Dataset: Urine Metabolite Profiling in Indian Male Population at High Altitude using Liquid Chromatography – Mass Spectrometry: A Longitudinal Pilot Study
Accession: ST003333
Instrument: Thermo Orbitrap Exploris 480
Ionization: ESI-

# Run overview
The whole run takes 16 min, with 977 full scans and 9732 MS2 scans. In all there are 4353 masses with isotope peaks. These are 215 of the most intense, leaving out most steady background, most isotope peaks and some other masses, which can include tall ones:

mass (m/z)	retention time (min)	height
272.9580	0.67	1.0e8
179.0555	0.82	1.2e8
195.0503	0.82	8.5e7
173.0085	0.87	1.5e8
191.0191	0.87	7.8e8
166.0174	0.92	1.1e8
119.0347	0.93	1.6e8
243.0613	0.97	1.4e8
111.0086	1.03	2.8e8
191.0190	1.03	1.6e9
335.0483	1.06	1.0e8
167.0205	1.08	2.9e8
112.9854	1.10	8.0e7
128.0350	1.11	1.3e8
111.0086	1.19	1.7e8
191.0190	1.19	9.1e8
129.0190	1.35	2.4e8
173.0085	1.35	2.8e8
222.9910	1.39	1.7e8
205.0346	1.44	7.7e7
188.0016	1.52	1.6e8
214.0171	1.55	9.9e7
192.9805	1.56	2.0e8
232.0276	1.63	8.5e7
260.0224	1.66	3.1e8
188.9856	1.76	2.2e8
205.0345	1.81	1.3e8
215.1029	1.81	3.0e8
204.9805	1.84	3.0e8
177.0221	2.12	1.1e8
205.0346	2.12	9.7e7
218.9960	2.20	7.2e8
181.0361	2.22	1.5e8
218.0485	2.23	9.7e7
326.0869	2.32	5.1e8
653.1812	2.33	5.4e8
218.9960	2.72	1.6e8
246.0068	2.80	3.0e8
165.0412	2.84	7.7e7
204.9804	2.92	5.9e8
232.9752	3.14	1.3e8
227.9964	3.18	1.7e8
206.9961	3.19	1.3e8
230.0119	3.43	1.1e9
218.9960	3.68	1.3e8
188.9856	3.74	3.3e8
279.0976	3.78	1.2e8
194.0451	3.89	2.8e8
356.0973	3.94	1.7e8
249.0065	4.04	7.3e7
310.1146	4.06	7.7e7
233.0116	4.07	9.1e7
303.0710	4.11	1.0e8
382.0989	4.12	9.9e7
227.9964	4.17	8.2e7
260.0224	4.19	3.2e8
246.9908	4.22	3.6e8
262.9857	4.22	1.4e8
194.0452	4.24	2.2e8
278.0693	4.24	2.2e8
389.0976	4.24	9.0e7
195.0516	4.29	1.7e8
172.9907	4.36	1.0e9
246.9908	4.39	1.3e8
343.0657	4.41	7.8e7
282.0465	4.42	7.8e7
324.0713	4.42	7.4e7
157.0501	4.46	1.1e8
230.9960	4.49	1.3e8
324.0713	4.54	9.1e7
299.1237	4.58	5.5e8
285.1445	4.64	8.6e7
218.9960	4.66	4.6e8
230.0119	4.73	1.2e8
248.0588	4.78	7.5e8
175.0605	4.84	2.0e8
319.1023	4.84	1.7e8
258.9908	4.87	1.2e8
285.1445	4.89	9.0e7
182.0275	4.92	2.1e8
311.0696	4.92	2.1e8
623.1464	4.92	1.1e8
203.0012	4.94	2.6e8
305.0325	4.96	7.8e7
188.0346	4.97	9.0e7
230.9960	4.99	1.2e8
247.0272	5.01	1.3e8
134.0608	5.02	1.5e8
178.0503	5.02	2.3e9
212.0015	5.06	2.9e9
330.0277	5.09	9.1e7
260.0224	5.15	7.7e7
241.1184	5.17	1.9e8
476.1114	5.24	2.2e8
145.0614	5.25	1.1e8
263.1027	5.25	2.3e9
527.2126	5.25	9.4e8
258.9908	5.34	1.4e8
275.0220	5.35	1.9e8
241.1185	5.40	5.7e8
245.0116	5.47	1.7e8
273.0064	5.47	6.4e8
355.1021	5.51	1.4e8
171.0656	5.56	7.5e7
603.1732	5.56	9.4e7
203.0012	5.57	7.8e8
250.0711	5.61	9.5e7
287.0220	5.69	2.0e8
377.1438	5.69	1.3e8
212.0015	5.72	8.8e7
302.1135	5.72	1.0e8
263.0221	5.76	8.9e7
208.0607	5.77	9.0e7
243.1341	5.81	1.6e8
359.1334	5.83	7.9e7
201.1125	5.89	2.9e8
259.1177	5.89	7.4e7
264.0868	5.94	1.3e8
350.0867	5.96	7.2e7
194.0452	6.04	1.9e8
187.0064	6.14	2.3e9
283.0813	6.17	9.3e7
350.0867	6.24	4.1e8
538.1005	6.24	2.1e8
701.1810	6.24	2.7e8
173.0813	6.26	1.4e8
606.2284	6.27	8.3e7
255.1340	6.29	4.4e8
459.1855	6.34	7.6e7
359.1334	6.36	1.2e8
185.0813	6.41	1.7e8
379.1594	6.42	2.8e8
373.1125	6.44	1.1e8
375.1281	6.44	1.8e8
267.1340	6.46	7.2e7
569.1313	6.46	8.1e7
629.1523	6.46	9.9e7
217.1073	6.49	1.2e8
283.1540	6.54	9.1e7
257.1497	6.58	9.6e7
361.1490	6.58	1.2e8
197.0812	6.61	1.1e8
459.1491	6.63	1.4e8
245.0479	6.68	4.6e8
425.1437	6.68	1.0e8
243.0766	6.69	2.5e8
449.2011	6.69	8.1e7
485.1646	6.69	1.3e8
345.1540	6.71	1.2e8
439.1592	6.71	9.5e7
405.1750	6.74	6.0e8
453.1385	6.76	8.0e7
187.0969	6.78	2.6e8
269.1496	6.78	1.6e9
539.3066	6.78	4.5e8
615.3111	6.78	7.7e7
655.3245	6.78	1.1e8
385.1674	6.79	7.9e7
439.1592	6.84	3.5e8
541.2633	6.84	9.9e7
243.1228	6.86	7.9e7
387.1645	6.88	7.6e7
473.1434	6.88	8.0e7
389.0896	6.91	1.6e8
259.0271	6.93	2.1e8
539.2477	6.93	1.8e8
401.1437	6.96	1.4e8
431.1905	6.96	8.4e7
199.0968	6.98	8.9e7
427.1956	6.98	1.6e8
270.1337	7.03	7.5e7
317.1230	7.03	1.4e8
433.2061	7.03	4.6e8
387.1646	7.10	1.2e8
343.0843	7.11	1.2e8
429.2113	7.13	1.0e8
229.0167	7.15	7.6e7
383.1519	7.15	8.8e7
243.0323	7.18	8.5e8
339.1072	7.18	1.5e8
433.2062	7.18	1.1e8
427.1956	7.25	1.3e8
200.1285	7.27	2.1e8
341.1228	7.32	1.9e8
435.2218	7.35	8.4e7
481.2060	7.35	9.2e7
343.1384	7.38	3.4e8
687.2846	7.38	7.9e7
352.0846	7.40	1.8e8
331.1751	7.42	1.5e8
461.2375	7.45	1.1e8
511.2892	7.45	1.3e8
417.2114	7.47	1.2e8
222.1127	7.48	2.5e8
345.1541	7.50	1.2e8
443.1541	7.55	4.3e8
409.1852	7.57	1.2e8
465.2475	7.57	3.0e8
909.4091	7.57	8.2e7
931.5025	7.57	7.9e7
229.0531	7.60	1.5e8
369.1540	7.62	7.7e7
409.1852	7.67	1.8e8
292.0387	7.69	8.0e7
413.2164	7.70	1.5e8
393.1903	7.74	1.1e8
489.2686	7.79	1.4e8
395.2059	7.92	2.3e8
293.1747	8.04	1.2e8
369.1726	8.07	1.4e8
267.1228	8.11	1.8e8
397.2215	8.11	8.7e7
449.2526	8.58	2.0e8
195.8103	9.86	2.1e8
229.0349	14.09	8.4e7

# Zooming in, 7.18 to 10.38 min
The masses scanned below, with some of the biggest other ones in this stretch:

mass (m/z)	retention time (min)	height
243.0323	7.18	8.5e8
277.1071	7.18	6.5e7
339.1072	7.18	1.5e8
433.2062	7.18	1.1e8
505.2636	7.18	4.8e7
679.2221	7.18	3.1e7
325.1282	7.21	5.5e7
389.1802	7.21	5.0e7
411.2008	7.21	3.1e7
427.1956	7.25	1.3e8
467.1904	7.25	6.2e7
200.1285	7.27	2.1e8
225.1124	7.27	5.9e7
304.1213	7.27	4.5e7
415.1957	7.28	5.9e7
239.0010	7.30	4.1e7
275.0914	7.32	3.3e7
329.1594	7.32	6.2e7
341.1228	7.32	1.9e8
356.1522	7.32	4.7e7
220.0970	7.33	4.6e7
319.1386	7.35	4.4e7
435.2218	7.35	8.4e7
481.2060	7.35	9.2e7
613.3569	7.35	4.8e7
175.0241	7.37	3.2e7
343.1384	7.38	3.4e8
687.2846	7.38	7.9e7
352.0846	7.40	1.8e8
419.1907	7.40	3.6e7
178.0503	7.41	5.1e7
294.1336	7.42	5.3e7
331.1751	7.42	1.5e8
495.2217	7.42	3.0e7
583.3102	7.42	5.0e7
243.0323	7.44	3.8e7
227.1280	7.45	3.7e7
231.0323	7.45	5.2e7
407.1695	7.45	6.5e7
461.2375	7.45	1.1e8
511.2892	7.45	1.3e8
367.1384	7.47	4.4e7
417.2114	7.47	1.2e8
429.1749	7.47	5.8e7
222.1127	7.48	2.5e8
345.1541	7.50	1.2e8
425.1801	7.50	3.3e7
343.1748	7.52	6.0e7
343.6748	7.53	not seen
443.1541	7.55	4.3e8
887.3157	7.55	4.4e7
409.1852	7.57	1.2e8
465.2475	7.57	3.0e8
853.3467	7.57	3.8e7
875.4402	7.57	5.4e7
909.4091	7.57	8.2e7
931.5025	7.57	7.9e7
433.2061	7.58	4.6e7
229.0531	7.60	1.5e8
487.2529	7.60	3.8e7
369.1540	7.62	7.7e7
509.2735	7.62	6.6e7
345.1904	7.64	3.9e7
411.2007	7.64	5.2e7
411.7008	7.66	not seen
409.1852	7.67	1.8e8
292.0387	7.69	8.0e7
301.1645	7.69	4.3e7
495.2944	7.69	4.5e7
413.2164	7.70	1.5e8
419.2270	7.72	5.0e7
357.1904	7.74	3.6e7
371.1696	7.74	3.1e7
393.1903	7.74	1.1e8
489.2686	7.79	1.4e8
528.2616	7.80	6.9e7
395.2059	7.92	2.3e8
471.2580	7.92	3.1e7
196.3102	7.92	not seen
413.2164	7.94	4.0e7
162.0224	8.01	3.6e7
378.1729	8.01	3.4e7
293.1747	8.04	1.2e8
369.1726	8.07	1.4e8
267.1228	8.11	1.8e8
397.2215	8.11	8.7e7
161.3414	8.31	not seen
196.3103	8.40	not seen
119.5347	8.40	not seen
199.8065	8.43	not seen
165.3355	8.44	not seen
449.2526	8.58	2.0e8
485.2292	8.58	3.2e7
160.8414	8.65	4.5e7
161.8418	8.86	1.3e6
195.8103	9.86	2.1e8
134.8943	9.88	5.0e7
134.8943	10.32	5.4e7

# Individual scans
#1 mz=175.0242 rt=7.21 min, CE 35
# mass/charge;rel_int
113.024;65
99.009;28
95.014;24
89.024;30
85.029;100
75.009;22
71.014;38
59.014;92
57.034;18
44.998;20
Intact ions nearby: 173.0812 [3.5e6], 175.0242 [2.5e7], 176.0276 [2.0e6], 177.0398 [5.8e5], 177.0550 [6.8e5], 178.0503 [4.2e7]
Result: Ion formula C6H7O6-; adduct and structure open.

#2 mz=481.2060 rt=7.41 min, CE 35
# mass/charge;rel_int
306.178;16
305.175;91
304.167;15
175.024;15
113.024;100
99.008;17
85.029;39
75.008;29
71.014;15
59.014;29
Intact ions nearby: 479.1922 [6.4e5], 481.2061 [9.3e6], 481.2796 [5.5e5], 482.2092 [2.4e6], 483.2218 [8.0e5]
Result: C24H33O10-; most likely C24H34O10 as [M-H]-. No structure assigned.

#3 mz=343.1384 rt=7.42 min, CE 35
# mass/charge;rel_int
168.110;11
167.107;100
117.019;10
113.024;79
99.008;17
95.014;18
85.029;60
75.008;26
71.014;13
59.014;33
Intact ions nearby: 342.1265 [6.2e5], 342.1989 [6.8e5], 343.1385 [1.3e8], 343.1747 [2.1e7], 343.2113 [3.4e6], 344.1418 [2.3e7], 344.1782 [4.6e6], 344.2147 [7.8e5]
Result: C16H23O8-; most likely C16H24O8 as [M-H]-. No structure assigned.

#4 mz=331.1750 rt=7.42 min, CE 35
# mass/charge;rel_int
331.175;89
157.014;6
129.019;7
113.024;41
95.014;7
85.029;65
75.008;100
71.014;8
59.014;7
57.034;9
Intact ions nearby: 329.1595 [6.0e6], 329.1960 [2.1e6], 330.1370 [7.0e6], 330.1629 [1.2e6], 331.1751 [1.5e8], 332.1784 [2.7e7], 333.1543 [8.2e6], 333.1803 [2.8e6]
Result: Ion formula C16H27O7-; adduct and structure open.

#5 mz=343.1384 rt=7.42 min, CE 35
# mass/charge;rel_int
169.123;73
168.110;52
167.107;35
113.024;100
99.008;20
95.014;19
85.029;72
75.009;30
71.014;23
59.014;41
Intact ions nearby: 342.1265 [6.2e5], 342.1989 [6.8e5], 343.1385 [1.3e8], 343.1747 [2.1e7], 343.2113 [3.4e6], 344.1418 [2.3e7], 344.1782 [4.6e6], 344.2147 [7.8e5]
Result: Fragments: 169.123 C10H17O2-, 113.024 C5H5O3-, 85.029 C4H5O2-, 59.014 C2H3O2-. C16H23O8-; most likely C16H24O8 as [M-H]-. No structure assigned.

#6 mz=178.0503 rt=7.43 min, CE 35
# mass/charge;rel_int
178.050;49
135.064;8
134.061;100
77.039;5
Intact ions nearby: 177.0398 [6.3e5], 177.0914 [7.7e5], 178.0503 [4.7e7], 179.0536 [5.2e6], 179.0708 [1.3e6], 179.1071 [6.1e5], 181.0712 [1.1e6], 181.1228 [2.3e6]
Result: Assigned product ions: 134.061 C8H8NO-, 77.039 C6H5-. Ion formula C9H8NO3-; adduct and structure open.

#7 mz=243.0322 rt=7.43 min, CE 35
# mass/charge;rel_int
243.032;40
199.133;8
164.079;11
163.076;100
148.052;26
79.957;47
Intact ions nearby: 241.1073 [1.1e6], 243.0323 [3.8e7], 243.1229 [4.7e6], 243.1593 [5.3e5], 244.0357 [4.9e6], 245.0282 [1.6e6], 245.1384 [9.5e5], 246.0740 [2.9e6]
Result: C10H11O5S-; most likely C10H12O5S as [M-H]-. No structure assigned. Likely class: Organic sulfuric acids and derivatives.
Structure candidates for C10H12O5S [M-H]-, most likely first: eugenol sulfate, C=CCc1ccc(OS(=O)(=O)O)c(OC)c1: 37%; something else: 63%

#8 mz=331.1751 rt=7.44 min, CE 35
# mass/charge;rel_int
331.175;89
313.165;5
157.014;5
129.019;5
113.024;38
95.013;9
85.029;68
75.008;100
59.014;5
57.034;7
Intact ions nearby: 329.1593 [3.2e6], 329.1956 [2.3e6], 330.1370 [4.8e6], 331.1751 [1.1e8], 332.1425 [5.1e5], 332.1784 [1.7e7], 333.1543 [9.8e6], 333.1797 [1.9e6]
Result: Ion formula C16H27O7-; adduct and structure open.

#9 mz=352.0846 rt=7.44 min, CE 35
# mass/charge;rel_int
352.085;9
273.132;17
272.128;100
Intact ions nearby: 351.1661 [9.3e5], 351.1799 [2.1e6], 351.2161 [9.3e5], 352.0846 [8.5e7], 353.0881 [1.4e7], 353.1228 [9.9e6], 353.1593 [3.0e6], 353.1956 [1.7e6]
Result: C16H18NO6S-; most likely C16H19NO6S as [M-H]-. No structure assigned.

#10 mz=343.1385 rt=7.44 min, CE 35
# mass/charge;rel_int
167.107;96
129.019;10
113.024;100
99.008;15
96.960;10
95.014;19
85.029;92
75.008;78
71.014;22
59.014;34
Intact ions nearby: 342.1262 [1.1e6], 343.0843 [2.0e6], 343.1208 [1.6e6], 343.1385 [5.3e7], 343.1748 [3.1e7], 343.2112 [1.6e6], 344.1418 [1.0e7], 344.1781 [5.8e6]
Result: Fragments: 167.107 C10H15O2-, 113.024 C5H5O3-. C16H23O8-; most likely C16H24O8 as [M-H]-. No structure assigned.

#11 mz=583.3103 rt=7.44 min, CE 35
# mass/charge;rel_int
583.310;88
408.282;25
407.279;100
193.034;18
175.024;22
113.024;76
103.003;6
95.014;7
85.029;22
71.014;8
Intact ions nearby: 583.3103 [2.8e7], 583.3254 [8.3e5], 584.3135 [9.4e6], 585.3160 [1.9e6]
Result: Ion formula C30H47O11-; adduct and structure open. Likely class: Steroids and steroid derivatives.

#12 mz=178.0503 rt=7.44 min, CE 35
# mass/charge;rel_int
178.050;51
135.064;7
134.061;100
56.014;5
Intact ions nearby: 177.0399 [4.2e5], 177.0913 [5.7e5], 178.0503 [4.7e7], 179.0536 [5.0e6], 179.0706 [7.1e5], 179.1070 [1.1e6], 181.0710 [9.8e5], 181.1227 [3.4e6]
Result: Assigned ions: 134.061 C8H8NO-, 56.014 C2H2NO-. Ion formula C9H8NO3-; adduct and structure open.

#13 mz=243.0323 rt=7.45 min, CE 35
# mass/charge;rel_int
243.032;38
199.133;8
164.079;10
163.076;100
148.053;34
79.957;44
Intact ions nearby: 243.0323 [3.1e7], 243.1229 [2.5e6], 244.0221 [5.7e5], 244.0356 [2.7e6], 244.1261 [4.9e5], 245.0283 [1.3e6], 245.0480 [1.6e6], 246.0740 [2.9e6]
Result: C10H11O5S-; most likely C10H12O5S as [M-H]-. No structure assigned.
Structure candidates for C10H12O5S [M-H]-, most likely first: eugenol sulfate, C=CCc1ccc(OS(=O)(=O)O)c(OC)c1: 37%; something else: 63%

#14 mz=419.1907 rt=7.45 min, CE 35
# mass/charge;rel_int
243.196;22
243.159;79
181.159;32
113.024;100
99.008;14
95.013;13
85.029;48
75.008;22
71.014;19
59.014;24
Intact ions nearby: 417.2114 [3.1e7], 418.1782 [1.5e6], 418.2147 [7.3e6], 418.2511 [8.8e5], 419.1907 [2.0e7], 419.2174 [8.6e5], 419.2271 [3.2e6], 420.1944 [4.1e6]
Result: Ion formula C19H31O10-; adduct and structure open.

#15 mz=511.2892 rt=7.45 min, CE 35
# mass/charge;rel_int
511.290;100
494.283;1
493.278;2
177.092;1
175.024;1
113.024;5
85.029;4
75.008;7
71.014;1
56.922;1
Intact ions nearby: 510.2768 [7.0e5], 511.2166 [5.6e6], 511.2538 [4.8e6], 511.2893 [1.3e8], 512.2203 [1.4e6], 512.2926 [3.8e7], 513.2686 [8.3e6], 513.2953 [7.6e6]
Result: Assigned ions: 493.278 C27H41O8-, 175.024 C6H7O6-, 113.024 C5H5O3-, 85.029 C4H5O2-, 75.008 C2H3O3-, 71.014 C3H3O2-. C27H43O9-; most likely C27H44O9 as [M-H]-. No structure assigned.
Structure candidates for C27H44O9 [M-H]-, most likely first: CC12CCC(O)CC1CCC1C2CCC2(C)C(C(CO)OC3OC(C(=O)O)C(O)C(O)C3O)CCC12: 18%; Pregnanetriol 3a-O-b-glucuronide, CC(O)C1(O)CCC2C3CCC4CC(OC5OC(C(=O)O)C(O)C(O)C5O)CCC4(C)C3CCC21C: 9%; CC(O)C1CCC2C3CC(OC4OC(C(=O)O)C(O)C(O)C4O)C4CC(O)CCC4(C)C3CCC12C: 7%; CC(O)C1CCC2C3CC(O)C4CC(OC5OC(C(=O)O)C(O)C(O)C5O)CCC4(C)C3CCC12C: 6%; CC(OC1OC(C(=O)O)C(O)C(O)C1O)C1CCC2C3CC(O)C4CC(O)CCC4(C)C3CCC12C: 3%; something else: 57%

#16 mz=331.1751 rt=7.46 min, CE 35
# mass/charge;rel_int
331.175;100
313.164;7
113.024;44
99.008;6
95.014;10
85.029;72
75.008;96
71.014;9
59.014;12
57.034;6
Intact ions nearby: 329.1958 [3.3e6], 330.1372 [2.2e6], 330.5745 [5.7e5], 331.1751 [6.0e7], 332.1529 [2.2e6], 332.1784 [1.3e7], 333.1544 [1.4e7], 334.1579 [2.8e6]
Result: Ion formula C16H27O7-; adduct and structure open.

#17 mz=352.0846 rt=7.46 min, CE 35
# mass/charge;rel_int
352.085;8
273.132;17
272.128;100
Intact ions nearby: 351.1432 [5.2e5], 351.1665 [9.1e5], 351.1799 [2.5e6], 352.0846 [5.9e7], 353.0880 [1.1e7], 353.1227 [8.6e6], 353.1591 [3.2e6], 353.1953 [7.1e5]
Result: C16H18NO6S-; most likely C16H19NO6S as [M-H]-. No structure assigned.

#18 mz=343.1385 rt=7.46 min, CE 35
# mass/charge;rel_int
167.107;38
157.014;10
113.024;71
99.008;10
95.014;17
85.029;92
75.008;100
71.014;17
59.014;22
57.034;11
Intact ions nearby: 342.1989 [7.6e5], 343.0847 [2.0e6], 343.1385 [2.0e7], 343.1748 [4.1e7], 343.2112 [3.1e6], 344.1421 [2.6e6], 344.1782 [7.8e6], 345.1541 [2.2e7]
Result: Fragments: 85.029 C4H5O2-, 75.008 C2H3O3-. C16H23O8-; most likely C16H24O8 as [M-H]-. No structure assigned.

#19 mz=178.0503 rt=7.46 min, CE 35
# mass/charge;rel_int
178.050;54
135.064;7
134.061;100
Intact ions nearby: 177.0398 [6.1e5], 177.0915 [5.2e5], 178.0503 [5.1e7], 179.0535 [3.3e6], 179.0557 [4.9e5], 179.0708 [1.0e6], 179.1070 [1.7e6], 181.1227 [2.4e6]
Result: Ion formula C9H8NO3-; adduct and structure open.

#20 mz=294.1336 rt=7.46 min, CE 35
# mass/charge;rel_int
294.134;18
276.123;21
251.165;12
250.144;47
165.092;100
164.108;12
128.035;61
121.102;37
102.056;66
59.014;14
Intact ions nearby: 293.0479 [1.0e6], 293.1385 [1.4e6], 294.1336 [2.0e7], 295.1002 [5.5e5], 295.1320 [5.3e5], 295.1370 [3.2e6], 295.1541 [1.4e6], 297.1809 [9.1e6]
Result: Assigned ions: 165.092 C10H13O2-, 128.035 C5H6NO3-, 102.056 C4H8NO2-. Ion formula C15H20NO5-; adduct and structure open.

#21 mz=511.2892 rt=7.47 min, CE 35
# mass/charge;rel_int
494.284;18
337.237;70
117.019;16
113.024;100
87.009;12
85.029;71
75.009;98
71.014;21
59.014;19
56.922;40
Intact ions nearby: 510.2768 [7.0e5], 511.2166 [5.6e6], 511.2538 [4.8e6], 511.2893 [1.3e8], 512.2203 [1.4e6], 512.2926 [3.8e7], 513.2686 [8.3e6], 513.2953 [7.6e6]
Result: C27H43O9-; most likely C27H44O9 as [M-H]-. No structure assigned.
Structure candidates for C27H44O9 [M-H]-, most likely first: CC12CCC(O)CC1CCC1C2CCC2(C)C(C(CO)OC3OC(C(=O)O)C(O)C(O)C3O)CCC12: 9%; CC(O)C1CCC2C3CC(OC4OC(C(=O)O)C(O)C(O)C4O)C4CC(O)CCC4(C)C3CCC12C: 3%; something else: 88%

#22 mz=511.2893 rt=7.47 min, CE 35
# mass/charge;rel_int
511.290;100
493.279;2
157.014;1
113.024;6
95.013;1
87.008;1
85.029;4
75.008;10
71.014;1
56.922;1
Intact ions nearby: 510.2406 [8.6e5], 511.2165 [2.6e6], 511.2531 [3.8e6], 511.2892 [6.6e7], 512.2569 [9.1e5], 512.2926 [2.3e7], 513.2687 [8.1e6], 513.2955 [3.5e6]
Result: Fragment formulas: 493.279 C27H41O8-, 157.014 C6H5O5-, 113.024 C5H5O3-, 85.029 C4H5O2-, 75.008 C2H3O3-, 71.014 C3H3O2-. C27H43O9-; most likely C27H44O9 as [M-H]-. No structure assigned.
Structure candidates for C27H44O9 [M-H]-, most likely first: CC12CCC(O)CC1CCC1C2CCC2(C)C(C(CO)OC3OC(C(=O)O)C(O)C(O)C3O)CCC12: 18%; Pregnanetriol 3a-O-b-glucuronide, CC(O)C1(O)CCC2C3CCC4CC(OC5OC(C(=O)O)C(O)C(O)C5O)CCC4(C)C3CCC21C: 9%; CC(O)C1CCC2C3CC(OC4OC(C(=O)O)C(O)C(O)C4O)C4CC(O)CCC4(C)C3CCC12C: 7%; CC(O)C1CCC2C3CC(O)C4CC(OC5OC(C(=O)O)C(O)C(O)C5O)CCC4(C)C3CCC12C: 6%; CC(OC1OC(C(=O)O)C(O)C(O)C1O)C1CCC2C3CC(O)C4CC(O)CCC4(C)C3CCC12C: 3%; something else: 57%

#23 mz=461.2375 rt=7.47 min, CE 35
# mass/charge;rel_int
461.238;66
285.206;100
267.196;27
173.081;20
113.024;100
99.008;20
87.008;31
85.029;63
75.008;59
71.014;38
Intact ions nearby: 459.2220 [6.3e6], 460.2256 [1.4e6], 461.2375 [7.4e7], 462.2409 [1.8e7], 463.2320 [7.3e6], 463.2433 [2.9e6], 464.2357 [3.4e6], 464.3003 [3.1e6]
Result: C22H37O10-; most likely C22H38O10 as [M-H]-. No structure assigned.

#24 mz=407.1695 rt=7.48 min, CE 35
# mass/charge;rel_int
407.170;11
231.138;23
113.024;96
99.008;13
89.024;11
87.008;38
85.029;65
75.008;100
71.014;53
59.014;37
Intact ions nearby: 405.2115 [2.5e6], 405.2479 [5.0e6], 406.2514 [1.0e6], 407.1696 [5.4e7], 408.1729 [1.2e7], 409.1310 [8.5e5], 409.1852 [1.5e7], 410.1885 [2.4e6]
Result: Fragments: 113.024 C5H5O3-, 85.029 C4H5O2-, 75.008 C2H3O3-. C21H27O8-; most likely C21H28O8 as [M-H]-. No structure assigned.

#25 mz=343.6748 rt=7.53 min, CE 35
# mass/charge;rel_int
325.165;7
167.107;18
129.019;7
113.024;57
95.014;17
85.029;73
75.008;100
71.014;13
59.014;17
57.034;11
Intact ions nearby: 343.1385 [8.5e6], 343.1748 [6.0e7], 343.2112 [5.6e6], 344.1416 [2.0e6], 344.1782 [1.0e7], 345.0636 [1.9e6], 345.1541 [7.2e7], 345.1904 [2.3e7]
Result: Fragments with one fitting formula: 113.024 C5H5O3-, 95.014 C5H3O2-, 85.029 C4H5O2-, 75.008 C2H3O3-, 59.014 C2H3O2-. Often a marker: 113.024 (hexuronic acid or hexose fragment); isomers are possible. Formula: undetermined. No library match.

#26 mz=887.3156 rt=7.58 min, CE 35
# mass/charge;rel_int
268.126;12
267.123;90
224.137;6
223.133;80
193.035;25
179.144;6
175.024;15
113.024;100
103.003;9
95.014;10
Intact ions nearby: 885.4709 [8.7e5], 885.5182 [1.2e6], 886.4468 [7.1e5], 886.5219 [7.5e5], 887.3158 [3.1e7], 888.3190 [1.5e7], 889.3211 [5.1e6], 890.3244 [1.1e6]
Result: Peaks explained: 267.123 C14H19O5-, 223.133 C13H19O3-, 113.024 C5H5O3-. Tentative composition C40H55O22-.

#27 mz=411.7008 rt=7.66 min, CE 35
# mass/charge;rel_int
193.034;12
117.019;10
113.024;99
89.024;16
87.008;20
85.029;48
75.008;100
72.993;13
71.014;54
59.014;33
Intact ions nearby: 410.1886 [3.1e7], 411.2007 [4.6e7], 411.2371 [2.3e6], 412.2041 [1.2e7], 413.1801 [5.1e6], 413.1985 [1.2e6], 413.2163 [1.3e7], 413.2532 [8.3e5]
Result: Fragments with one fitting formula: 113.024 C5H5O3-, 85.029 C4H5O2-, 75.008 C2H3O3-, 71.014 C3H3O2-, 59.014 C2H3O2-. Often a marker: 113.024 (hexuronic acid or hexose fragment); isomers are possible. Formula: undetermined. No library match.

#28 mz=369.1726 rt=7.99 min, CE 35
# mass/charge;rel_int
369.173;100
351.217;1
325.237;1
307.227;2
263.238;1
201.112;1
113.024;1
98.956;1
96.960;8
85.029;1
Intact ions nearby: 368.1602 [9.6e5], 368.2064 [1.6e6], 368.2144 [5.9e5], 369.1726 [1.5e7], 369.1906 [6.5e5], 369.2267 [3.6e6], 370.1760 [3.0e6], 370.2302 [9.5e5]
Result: [M-H]- of C19H30O5S; best candidate, uncertain: epiandrosterone sulfate, CC12CCC3C(CCC4CC(OS(=O)(=O)O)CCC43C)C1CCC2=O. Likely class: Steroids and steroid derivatives. This scan alone may not settle the call.
Structure candidates for C19H30O5S [M-H]-, most likely first: epiandrosterone sulfate, CC12CCC3C(CCC4CC(OS(=O)(=O)O)CCC43C)C1CCC2=O: 55%; 4-androsten-3beta,17beta-diol 17-sulfate, CC12CCC(O)C=C1CCC1C2CCC2(C)C(OS(=O)(=O)O)CCC12: 13%; something else: 32%

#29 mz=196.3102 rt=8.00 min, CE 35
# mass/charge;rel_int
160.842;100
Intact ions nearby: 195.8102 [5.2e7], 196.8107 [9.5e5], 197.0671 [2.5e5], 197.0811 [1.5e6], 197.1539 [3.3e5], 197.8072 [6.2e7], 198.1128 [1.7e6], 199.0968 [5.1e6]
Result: Likely inorganic or metal-containing ion.

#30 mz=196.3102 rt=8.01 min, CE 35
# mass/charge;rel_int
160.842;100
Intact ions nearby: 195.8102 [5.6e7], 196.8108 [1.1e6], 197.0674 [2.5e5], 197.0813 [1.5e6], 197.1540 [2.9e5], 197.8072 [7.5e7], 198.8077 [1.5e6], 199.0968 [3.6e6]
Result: Likely inorganic or metal-containing ion.

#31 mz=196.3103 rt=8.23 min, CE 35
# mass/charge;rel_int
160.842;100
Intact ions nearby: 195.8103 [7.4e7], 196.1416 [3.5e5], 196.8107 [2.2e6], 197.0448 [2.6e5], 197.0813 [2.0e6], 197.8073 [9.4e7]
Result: Likely inorganic or metal-containing ion.

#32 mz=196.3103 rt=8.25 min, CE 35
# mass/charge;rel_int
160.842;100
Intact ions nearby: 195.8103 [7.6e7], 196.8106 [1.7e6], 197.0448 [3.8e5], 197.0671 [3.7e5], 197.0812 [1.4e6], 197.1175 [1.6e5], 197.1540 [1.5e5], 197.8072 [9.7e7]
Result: Likely inorganic or metal-containing ion.

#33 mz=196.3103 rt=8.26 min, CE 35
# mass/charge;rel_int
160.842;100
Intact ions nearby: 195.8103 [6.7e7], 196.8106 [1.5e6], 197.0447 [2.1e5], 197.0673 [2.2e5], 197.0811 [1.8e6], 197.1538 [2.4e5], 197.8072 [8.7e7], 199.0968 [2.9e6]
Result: Likely inorganic or metal-containing ion.

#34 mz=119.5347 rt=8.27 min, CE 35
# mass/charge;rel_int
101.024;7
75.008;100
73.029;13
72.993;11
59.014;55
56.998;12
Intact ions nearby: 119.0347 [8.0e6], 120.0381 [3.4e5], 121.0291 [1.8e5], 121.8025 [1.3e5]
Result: Formula: undetermined. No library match.

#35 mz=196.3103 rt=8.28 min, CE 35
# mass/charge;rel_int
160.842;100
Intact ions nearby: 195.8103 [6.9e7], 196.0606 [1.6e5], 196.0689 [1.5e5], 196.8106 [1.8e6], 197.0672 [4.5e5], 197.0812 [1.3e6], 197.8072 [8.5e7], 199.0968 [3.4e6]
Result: Likely inorganic or metal-containing ion.

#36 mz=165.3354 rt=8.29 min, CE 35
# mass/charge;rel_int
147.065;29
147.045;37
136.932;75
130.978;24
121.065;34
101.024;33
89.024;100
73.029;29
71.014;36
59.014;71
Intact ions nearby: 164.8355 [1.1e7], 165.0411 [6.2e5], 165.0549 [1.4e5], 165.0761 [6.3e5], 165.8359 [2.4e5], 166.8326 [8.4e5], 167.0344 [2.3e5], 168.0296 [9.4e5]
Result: Formula: undetermined. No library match.

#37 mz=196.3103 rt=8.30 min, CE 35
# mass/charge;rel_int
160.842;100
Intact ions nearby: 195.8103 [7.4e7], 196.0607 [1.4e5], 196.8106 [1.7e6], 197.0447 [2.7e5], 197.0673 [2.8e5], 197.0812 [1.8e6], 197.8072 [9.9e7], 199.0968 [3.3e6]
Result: Likely inorganic or metal-containing ion.

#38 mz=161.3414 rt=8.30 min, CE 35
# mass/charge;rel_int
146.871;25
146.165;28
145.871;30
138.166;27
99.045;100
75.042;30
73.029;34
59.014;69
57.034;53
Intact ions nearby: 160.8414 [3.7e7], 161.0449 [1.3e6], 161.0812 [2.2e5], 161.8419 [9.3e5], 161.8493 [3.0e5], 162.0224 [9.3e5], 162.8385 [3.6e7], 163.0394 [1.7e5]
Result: Formula: undetermined. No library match.

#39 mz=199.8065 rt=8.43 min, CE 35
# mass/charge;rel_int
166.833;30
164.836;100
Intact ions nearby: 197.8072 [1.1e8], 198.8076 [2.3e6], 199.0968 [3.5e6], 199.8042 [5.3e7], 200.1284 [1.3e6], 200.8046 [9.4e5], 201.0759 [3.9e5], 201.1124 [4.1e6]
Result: Likely inorganic or metal-containing ion.

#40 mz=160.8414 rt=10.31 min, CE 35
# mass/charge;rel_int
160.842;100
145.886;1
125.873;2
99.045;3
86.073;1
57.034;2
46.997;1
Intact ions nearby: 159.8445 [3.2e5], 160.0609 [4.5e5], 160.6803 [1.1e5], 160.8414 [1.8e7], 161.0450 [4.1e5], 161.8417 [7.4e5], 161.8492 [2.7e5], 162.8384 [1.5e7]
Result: Likely inorganic or metal-containing ion. This scan alone may not settle the call.

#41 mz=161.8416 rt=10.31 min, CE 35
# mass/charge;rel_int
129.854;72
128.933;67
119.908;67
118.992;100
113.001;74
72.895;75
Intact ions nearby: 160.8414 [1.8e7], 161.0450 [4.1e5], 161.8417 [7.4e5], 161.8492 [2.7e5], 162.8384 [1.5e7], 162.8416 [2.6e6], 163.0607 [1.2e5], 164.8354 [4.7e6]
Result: Likely inorganic or metal-containing ion.

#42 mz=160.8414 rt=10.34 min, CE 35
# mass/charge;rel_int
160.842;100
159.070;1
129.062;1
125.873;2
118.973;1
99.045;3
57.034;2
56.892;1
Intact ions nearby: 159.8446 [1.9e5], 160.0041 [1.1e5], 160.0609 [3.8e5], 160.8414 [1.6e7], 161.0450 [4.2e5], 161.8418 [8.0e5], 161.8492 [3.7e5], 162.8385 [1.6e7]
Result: Likely inorganic or metal-containing ion. This scan alone may not settle the call.

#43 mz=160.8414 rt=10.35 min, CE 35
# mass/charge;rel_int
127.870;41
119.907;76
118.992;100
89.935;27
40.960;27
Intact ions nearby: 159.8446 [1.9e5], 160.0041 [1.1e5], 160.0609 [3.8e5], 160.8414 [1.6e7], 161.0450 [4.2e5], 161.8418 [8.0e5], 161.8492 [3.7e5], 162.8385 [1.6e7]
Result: Likely inorganic or metal-containing ion. This scan alone may not settle the call.

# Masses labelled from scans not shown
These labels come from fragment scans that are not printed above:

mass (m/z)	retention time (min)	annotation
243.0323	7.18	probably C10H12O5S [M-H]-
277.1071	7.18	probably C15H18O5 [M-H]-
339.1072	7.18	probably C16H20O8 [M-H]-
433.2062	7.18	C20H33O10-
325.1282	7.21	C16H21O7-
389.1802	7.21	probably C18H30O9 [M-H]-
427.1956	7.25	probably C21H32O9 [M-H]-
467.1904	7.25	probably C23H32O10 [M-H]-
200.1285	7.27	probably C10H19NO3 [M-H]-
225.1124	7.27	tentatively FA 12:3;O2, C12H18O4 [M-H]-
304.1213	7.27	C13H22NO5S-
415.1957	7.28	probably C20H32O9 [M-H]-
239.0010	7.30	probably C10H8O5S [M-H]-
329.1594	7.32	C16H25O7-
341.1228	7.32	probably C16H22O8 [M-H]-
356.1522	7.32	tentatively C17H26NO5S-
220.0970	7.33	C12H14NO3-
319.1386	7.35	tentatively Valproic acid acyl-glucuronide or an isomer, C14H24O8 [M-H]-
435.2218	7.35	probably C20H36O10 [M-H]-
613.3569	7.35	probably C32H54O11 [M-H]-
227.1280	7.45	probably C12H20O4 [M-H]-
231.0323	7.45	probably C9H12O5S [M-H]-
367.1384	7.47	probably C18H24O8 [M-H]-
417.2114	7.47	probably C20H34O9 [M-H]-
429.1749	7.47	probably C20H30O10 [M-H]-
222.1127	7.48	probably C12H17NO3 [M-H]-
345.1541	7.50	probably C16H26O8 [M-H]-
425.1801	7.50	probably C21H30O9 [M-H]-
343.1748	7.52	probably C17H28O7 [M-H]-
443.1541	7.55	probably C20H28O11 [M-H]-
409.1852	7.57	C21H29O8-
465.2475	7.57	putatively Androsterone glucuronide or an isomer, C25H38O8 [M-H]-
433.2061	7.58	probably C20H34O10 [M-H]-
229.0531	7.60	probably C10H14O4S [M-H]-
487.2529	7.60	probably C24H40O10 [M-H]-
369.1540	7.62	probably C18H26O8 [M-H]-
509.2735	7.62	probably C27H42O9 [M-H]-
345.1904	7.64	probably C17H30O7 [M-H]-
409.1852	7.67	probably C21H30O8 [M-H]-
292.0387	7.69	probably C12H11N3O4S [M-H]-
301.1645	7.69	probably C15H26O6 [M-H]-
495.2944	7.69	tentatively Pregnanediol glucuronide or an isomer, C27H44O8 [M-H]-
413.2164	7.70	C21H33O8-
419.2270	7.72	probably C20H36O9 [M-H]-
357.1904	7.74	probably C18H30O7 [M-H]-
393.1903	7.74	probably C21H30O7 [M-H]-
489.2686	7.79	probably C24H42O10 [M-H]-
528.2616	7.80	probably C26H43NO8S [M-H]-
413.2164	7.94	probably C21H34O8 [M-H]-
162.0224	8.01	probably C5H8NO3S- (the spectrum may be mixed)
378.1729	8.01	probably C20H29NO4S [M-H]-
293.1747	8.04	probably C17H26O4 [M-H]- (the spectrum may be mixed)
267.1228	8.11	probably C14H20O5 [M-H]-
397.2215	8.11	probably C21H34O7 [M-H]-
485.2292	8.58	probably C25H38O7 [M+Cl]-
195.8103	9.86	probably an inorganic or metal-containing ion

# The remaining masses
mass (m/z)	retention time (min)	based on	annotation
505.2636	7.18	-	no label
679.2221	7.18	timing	probably [2M-H]- of the molecule that gives 339.1072 (C16H20O8)
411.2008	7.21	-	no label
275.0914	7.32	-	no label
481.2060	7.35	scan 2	probably C24H34O10 [M-H]-
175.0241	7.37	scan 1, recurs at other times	C6H7O6- (perhaps background, or a peak's tail)
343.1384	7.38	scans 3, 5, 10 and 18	probably C16H24O8 [M-H]-
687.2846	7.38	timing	probably [2M-H]- of the molecule that gives 343.1384 (C16H24O8)
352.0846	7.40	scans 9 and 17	probably C16H19NO6S [M-H]-
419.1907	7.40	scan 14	C19H31O10-
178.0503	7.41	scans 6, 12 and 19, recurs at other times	C9H8NO3- (perhaps background, or a peak's tail)
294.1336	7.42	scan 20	C15H20NO5-
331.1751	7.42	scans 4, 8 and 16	C16H27O7-
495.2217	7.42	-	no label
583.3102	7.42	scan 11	C30H47O11-
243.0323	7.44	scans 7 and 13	probably C10H12O5S [M-H]-
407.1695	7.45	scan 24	probably C21H28O8 [M-H]-
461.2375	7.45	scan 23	probably C22H38O10 [M-H]-
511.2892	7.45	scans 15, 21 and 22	probably C27H44O9 [M-H]-
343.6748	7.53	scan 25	no label
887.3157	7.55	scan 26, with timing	probably [2M-H]- of the molecule that gives 443.1541 (C20H28O11)
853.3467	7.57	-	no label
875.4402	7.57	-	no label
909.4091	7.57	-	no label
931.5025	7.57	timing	probably [2M-H]- of the molecule that gives 465.2475 (putatively Androsterone glucuronide or an isomer)
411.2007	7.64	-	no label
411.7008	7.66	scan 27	no label
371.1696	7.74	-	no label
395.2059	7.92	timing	probably [M-H-H2O]- of the molecule that gives 413.2164 (C21H34O8)
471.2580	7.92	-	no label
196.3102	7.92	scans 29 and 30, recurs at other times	probably an inorganic or metal-containing ion (not in the survey scan, so doubtful) (perhaps background, or a peak's tail)
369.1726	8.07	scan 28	tentatively epiandrosterone sulfate, C19H30O5S [M-H]-
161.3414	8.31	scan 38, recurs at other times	no label (perhaps background, or a peak's tail)
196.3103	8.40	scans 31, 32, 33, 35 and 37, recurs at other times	probably an inorganic or metal-containing ion (not in the survey scan, so doubtful) (perhaps background, or a peak's tail)
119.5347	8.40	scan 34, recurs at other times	no label (perhaps background, or a peak's tail)
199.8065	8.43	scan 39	probably an inorganic or metal-containing ion (not in the survey scan, so doubtful)
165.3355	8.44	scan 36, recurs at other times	no label (perhaps background, or a peak's tail)
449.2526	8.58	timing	probably [M-H]- of the molecule that gives 485.2292 (C25H38O7)
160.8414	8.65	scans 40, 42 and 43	probably an inorganic or metal-containing ion
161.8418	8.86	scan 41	probably an inorganic or metal-containing ion
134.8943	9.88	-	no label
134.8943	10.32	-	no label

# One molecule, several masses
- At 7.18 min, 2 masses probably come from one molecule, C16H20O8: 339.1072 [M-H]- and 679.2221 [2M-H]-.
- At 7.38 min, 2 masses probably come from one molecule, C16H24O8: 343.1384 [M-H]- and 687.2846 [2M-H]-.
- At 7.55 min, 2 masses probably come from one molecule, C20H28O11: 443.1541 [M-H]- and 887.3157 [2M-H]-.
- At 7.57 min, 2 masses probably come from one molecule, putatively Androsterone glucuronide or an isomer (C25H38O8): 465.2475 [M-H]- and 931.5025 [2M-H]-.
- At 7.94 min, 2 masses probably come from one molecule, C21H34O8: 413.2164 [M-H]- and 395.2059 [M-H-H2O]-.
- At 8.58 min, 2 masses probably come from one molecule, C25H38O7: 485.2292 [M+Cl]- and 449.2526 [M-H]-.